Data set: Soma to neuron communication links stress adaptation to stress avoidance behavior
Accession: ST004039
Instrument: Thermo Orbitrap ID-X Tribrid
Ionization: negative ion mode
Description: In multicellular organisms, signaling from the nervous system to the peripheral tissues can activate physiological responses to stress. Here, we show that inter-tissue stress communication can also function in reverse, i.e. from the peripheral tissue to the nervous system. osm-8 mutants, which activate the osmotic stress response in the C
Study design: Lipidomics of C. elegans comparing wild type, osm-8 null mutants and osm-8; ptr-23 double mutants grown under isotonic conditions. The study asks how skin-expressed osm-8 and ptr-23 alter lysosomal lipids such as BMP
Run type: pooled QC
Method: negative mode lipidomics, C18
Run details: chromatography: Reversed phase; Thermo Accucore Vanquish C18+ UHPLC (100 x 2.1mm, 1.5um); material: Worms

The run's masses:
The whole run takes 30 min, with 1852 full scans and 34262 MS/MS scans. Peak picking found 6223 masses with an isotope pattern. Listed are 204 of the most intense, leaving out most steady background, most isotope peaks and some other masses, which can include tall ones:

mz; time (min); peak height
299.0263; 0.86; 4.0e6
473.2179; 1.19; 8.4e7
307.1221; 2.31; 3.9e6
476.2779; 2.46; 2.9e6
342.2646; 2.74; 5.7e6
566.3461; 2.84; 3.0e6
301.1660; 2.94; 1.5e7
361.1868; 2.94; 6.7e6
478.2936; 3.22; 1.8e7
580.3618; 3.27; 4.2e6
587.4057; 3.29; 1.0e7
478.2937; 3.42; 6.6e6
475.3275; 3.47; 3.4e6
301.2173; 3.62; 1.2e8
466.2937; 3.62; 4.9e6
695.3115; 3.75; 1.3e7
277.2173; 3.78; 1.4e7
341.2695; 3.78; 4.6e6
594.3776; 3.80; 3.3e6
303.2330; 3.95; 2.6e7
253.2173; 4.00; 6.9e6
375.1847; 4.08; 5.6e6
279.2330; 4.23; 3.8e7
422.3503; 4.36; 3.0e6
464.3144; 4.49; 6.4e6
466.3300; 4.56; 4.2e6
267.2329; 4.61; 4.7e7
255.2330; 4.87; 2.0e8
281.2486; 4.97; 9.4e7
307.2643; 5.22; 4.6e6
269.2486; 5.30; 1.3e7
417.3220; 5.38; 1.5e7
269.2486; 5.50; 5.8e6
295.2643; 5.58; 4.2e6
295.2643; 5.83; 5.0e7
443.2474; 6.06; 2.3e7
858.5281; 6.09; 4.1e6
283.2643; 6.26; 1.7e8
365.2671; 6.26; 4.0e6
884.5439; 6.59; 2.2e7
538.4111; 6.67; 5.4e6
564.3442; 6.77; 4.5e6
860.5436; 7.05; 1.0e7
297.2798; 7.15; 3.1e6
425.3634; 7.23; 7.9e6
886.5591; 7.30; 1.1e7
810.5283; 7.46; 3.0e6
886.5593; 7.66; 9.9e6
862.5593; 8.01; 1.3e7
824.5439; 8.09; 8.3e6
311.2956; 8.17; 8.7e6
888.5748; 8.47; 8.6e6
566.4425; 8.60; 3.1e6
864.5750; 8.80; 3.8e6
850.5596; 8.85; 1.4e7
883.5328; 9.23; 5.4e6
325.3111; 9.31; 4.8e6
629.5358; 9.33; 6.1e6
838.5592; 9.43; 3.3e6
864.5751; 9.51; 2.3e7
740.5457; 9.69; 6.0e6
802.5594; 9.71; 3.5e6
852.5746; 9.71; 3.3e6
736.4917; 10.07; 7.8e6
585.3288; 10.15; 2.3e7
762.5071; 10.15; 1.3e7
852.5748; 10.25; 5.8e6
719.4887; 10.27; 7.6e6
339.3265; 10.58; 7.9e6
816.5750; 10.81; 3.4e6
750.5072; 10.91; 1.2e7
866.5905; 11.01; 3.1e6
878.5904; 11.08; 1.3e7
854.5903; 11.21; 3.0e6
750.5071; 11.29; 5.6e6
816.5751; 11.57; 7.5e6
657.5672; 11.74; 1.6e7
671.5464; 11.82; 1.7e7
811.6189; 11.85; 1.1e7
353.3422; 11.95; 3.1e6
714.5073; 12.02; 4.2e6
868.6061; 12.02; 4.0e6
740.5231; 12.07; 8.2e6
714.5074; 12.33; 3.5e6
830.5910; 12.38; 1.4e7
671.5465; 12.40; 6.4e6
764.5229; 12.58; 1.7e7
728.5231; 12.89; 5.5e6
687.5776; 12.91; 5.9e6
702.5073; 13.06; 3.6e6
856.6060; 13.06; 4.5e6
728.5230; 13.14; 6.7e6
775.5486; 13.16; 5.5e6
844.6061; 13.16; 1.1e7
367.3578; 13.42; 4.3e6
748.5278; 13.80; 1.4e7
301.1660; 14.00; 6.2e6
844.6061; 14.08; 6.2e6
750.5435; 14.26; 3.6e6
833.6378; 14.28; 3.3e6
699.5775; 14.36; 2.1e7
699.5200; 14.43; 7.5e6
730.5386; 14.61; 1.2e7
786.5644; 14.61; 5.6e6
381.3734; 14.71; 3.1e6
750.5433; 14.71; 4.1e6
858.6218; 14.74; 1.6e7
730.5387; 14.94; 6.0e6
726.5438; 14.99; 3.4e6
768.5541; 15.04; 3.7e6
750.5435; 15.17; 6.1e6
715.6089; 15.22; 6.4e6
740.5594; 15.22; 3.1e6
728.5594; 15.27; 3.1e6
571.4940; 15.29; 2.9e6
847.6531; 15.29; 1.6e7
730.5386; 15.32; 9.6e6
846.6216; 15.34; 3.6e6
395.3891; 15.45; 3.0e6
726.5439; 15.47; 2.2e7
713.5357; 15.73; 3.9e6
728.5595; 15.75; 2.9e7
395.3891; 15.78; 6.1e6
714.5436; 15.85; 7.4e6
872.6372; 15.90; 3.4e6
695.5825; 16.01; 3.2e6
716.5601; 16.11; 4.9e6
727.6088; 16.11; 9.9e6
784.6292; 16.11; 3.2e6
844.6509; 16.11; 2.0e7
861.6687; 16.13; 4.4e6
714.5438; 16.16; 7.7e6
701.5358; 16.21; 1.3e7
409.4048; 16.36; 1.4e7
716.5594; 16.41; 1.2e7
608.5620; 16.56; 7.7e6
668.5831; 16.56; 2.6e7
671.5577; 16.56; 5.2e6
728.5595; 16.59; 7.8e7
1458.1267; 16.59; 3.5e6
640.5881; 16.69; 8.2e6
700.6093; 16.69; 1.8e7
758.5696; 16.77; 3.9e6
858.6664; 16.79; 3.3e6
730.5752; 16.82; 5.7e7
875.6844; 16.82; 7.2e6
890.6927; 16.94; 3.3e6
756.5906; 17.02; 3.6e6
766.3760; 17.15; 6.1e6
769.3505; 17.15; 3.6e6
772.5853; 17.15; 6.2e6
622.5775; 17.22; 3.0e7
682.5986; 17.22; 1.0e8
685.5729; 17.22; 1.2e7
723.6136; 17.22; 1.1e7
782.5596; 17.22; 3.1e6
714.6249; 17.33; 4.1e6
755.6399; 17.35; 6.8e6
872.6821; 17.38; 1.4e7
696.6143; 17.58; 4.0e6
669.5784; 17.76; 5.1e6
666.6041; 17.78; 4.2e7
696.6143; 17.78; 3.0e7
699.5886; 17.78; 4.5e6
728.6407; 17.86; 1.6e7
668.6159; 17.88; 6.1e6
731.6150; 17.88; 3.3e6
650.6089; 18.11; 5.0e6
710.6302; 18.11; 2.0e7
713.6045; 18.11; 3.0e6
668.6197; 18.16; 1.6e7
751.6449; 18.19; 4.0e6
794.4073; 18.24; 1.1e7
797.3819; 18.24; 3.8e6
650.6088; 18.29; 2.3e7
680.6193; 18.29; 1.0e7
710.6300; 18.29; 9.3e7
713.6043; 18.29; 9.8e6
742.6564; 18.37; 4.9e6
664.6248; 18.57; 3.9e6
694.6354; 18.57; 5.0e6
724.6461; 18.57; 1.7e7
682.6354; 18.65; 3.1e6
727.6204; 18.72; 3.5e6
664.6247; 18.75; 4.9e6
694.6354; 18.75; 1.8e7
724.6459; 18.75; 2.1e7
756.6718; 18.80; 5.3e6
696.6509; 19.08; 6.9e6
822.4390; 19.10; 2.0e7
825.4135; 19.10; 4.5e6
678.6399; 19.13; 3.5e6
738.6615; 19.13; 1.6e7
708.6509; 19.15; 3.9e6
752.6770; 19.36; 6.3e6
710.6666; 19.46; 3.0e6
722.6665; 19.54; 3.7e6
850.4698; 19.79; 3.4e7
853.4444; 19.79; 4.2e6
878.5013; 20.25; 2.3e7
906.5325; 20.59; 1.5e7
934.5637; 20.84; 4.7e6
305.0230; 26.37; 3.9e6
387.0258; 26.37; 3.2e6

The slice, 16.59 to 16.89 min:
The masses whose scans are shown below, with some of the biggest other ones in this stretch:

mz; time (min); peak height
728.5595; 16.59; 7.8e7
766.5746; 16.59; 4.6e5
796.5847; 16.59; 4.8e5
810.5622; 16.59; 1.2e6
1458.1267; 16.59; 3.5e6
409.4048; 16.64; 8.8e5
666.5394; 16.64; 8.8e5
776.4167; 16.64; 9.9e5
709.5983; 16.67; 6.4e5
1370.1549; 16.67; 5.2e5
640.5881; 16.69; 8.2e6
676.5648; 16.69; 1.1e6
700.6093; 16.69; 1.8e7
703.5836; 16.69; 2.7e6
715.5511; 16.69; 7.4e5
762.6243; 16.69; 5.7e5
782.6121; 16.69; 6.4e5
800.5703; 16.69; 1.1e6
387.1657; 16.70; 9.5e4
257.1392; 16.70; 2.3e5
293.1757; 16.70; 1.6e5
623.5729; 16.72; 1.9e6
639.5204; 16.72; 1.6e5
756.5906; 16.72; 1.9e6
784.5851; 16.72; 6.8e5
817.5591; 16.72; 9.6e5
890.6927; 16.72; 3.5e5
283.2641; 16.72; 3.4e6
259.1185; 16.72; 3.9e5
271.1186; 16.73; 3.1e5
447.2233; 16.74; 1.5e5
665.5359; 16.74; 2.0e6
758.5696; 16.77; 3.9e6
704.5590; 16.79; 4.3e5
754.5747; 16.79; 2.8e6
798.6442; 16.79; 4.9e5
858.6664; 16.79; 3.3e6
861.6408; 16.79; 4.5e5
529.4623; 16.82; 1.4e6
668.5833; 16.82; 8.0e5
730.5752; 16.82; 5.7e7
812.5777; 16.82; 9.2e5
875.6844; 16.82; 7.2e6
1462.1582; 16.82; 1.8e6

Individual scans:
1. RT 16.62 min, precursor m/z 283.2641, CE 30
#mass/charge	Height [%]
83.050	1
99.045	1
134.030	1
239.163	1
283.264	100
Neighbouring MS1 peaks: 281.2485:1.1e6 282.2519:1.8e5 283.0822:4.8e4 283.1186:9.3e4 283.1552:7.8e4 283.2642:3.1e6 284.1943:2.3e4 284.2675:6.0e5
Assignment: The ion is C18H35O2-. Estimated probability 0.97.
Annotated peaks:
283.264: C18H35O2- precursor
99.045: C5H7O2- (loss of C13H28)
83.050: C5H7O-

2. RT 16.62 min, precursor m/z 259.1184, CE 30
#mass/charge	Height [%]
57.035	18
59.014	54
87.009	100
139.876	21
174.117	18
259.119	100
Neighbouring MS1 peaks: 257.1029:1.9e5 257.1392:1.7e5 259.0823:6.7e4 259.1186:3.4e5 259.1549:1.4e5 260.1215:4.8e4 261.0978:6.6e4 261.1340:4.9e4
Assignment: The ion is C12H19O6-. Estimated probability 0.99.
Annotated peaks:
259.119: C12H19O6- precursor
87.009: C3H3O3- (loss of C9H16O3)
59.014: C2H3O2-
57.035: C3H5O-

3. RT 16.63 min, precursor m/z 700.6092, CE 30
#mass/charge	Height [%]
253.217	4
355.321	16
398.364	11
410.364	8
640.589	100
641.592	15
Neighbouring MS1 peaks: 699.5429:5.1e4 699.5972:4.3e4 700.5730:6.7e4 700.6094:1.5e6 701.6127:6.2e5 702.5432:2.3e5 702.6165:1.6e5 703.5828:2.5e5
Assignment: [M+CH3COO]- of Cer 39:0;O4, C39H79NO5. Estimated probability 0.96.
Annotated peaks:
640.589: C39H78NO5- (loss of C2H4O2)
410.364: C25H48NO3-
398.364: C24H48NO3-
355.321: C22H43O3-
253.217: C16H29O2-

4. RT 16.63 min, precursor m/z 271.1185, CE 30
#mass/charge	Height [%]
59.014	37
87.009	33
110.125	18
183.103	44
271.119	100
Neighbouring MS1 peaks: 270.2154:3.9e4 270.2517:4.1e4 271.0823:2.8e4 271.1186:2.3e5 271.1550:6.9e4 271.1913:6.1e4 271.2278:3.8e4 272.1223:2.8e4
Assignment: The ion is C13H19O6-. Estimated probability 0.91.
Annotated peaks:
271.119: C13H19O6- precursor
183.103: C10H15O3- (loss of C3H4O3)
87.009: C3H3O3- (loss of C10H16O3)
59.014: C2H3O2-

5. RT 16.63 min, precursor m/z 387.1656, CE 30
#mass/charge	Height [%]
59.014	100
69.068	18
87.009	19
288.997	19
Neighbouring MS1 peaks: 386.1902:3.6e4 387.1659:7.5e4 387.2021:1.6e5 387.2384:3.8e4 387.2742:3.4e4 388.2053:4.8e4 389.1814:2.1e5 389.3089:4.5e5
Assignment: The ion is C18H27O9-. Estimated probability 0.94.
Annotated peaks:
87.009: C3H3O3-
59.014: C2H3O2-

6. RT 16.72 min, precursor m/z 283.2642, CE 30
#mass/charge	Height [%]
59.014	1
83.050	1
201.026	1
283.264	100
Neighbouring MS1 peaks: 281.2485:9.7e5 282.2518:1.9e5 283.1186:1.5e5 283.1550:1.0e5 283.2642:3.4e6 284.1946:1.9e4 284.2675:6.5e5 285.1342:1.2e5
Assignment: The ion is C18H35O2-. Estimated probability 0.97.
Annotated peaks:
283.264: C18H35O2- precursor
83.050: C5H7O-
59.014: C2H3O2-

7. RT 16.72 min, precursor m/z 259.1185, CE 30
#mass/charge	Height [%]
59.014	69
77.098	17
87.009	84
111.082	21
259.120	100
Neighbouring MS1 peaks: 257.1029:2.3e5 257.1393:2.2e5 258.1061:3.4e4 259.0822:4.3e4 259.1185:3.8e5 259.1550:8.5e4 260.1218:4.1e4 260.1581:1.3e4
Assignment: The ion is C12H19O6-. Estimated probability 0.98.
Possible structures for C12H20O6 [M-H]- (probability):
9% 8-[(2S,4S)-2,4-dihydroxy-3-oxooxolan-2-yl]octanoic acid, O=C(O)CCCCCCCC1(O)OCC(O)C1=O
5% CC(=O)OCCCC(O)CC1CC(O)CC(=O)O1
86% none of these
Annotated peaks:
259.120: C12H19O6- precursor
111.082: C7H11O- (loss of C5H8O5)
87.009: C3H3O3- (loss of C9H16O3)
59.014: C2H3O2-

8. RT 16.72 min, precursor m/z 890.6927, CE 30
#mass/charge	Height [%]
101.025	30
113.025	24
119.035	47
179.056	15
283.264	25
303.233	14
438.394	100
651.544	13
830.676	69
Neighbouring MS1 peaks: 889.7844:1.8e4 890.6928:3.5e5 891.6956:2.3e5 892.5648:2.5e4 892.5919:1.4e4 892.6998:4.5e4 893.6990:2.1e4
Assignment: Ion C49H96NO12-, likely [M+CH3COO]- of C47H93NO10; structure open. Estimated probability 0.96.
Annotated peaks:
651.544: C39H73NO6-•
438.394: C27H52NO3-
303.233: C20H31O2-
283.264: C18H35O2-
179.056: C6H11O6-
119.035: C4H7O4-
113.025: C5H5O3-
101.025: C4H5O3-

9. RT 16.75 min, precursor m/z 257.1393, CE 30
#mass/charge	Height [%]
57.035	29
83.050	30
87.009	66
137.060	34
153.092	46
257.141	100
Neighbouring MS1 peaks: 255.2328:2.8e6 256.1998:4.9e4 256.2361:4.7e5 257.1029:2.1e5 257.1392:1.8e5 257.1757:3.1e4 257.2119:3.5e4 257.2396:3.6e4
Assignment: The ion is C13H21O5-. Estimated probability 0.96.
Annotated peaks:
257.141: C13H21O5- precursor
153.092: C9H13O2- (loss of C4H8O3)
137.060: C8H9O2- (loss of C5H12O3)
87.009: C3H3O3- (loss of C10H18O2)
83.050: C5H7O- (loss of C8H14O4)
57.035: C3H5O-

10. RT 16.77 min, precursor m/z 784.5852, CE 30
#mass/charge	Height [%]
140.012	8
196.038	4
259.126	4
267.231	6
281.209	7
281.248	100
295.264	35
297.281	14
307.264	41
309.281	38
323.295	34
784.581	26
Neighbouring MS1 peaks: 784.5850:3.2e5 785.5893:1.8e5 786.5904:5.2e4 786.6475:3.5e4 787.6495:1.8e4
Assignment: PE 39:2, C44H84NO8P, [M-H]-; phosphatidylethanolamine by its class-specific fragments.
Annotated peaks:
784.581: C44H83NO8P- precursor
323.295: C21H39O2-
309.281: C20H37O2-
307.264: C20H35O2-
295.264: C19H35O2-
281.248: C18H33O2-
196.038: C5H11NO5P-
140.012: C2H7NO4P-

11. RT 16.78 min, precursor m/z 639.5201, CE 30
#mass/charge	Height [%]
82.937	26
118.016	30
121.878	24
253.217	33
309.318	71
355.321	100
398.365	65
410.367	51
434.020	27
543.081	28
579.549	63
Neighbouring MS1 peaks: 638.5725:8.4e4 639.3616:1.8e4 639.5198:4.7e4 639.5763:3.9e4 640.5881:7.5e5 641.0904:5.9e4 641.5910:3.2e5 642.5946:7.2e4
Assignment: Tentative composition C38H71O7-. The spectrum may be mixed.

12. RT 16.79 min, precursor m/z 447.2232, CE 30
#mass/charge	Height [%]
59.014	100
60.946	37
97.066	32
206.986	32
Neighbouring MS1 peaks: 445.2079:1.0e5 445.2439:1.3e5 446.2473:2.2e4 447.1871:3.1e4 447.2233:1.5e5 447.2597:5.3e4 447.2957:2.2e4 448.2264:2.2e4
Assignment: Tentative composition C21H35O10-. Estimated probability 0.89.
Annotated peaks:
97.066: C6H9O-
59.014: C2H3O2-

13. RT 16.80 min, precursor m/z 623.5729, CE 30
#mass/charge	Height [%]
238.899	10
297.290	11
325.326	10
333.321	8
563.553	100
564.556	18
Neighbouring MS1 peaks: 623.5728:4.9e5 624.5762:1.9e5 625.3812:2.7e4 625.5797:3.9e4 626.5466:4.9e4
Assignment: Tentative composition C38H75N2O4-. A better scan would help confirm this. Estimated probability 0.90.
Annotated peaks:
563.553: C36H71N2O2- (loss of C2H4O2)
297.290: C18H37N2O-

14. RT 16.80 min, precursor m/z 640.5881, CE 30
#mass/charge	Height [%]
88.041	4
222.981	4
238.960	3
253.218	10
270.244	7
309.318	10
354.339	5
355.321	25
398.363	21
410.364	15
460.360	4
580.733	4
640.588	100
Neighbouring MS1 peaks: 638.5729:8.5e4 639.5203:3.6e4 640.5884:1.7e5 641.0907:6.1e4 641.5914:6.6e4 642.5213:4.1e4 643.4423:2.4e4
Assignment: Appears at about the same time as scan 3, and the two masses fit one molecule, C39H79NO5, as [M+CH3COO]- there and [M-H]- here. [M-H]- of Cer 39:0;O4, C39H79NO5.

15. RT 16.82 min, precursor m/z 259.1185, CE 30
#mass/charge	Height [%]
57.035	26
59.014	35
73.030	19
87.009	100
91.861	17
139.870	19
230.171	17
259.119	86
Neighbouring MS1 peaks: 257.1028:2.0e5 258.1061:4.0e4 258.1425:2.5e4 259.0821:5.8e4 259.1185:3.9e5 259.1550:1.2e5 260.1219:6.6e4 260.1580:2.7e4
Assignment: The ion is C12H19O6-. Estimated probability 0.99.
Annotated peaks:
259.119: C12H19O6- precursor
87.009: C3H3O3- (loss of C9H16O3)
73.030: C3H5O2- (loss of C9H14O4)
59.014: C2H3O2-
57.035: C3H5O-

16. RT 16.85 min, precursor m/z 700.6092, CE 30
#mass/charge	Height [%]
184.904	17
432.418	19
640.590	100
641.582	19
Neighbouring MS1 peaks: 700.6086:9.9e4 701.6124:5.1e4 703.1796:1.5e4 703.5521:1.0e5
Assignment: Probably Cer 39:0;O4, C39H79NO5, as [M+CH3COO]-. Estimated probability 0.72.
Annotated peaks:
640.590: C39H78NO5- (loss of C2H4O2)

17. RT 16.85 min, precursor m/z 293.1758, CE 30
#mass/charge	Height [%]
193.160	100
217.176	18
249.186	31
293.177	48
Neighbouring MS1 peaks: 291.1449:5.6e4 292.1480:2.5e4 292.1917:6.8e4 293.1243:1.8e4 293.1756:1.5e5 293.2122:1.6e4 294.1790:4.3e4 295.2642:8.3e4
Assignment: Ion C17H25O4-, likely [M-H]- of C17H26O4; structure open. Estimated probability 0.88.
Annotated peaks:
293.177: C17H25O4- precursor
249.186: C16H25O2- (loss of CO2)
193.160: C13H21O- (loss of C4H4O3)

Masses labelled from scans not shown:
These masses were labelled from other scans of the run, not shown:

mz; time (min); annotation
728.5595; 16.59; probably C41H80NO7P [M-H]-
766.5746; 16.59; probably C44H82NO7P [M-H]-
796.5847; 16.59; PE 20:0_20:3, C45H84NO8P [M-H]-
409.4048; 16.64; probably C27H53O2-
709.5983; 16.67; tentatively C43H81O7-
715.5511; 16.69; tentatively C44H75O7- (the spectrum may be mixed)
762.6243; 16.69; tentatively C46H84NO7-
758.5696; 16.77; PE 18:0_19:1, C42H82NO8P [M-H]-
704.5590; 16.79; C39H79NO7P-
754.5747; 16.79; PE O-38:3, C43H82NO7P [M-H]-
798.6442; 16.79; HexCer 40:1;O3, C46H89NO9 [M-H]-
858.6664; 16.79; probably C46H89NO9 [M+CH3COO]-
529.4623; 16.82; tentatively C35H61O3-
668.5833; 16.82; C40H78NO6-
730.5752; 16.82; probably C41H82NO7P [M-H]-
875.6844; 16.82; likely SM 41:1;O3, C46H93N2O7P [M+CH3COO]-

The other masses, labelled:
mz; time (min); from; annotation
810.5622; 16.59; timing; probably [M-H+CH3COONa]- of the molecule that gives 728.5595 (C41H80NO7P)
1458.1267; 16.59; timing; probably [2M-H]- of the molecule that gives 728.5595 (C41H80NO7P)
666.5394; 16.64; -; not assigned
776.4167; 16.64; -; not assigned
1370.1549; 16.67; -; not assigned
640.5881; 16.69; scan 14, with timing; probably [M-H]- of the molecule that gives 700.6093 (Cer 39:0;O4)
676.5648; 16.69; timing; probably [M+Cl]- of the molecule that gives 700.6093 (Cer 39:0;O4)
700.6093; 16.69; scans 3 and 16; Cer 39:0;O4, C39H79NO5 [M+CH3COO]-
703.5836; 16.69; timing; probably [M+NO3]- of the molecule that gives 700.6093 (Cer 39:0;O4)
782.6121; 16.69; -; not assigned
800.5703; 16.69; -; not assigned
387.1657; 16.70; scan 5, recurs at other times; C18H27O9- (perhaps background, or a peak's tail)
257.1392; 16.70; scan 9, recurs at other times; C13H21O5- (perhaps background, or a peak's tail)
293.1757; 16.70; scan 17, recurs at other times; probably C17H26O4 [M-H]- (perhaps background, or a peak's tail)
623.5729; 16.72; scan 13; tentatively C38H75N2O4-
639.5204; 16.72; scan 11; tentatively C38H71O7- (the spectrum may be mixed)
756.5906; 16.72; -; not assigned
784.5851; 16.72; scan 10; PE 39:2, C44H84NO8P [M-H]-
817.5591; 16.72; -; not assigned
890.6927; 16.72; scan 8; probably C47H93NO10 [M+CH3COO]-
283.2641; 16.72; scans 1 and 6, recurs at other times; C18H35O2- (perhaps background, or a peak's tail)
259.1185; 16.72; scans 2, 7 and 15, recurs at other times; C12H19O6- (perhaps background, or a peak's tail)
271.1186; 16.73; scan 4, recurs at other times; C13H19O6- (perhaps background, or a peak's tail)
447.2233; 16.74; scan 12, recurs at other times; tentatively C21H35O10- (perhaps background, or a peak's tail)
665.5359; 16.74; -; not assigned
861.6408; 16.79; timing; probably [M+NO3]- of the molecule that gives 798.6442 (HexCer 40:1;O3)
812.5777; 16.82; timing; probably [M-H+CH3COONa]- of the molecule that gives 730.5752 (C41H82NO7P)
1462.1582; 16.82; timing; probably [2M-H]- of the molecule that gives 730.5752 (C41H82NO7P)

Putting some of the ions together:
- At 16.59 min, 3 masses probably come from one molecule, C41H80NO7P: 728.5595 [M-H]-, 810.5622 [M-H+CH3COONa]- and 1458.1267 [2M-H]-.
- At 16.69 min, 4 masses probably come from one molecule, Cer 39:0;O4 (C39H79NO5): 700.6093 [M+CH3COO]-, 640.5881 [M-H]-, 676.5648 [M+Cl]- and 703.5836 [M+NO3]-.
- At 16.79 min, 2 masses probably come from one molecule, HexCer 40:1;O3 (C46H89NO9): 798.6442 [M-H]- and 861.6408 [M+NO3]-.
- At 16.82 min, 3 masses probably come from one molecule, C41H82NO7P: 730.5752 [M-H]-, 812.5777 [M-H+CH3COONa]- and 1462.1582 [2M-H]-.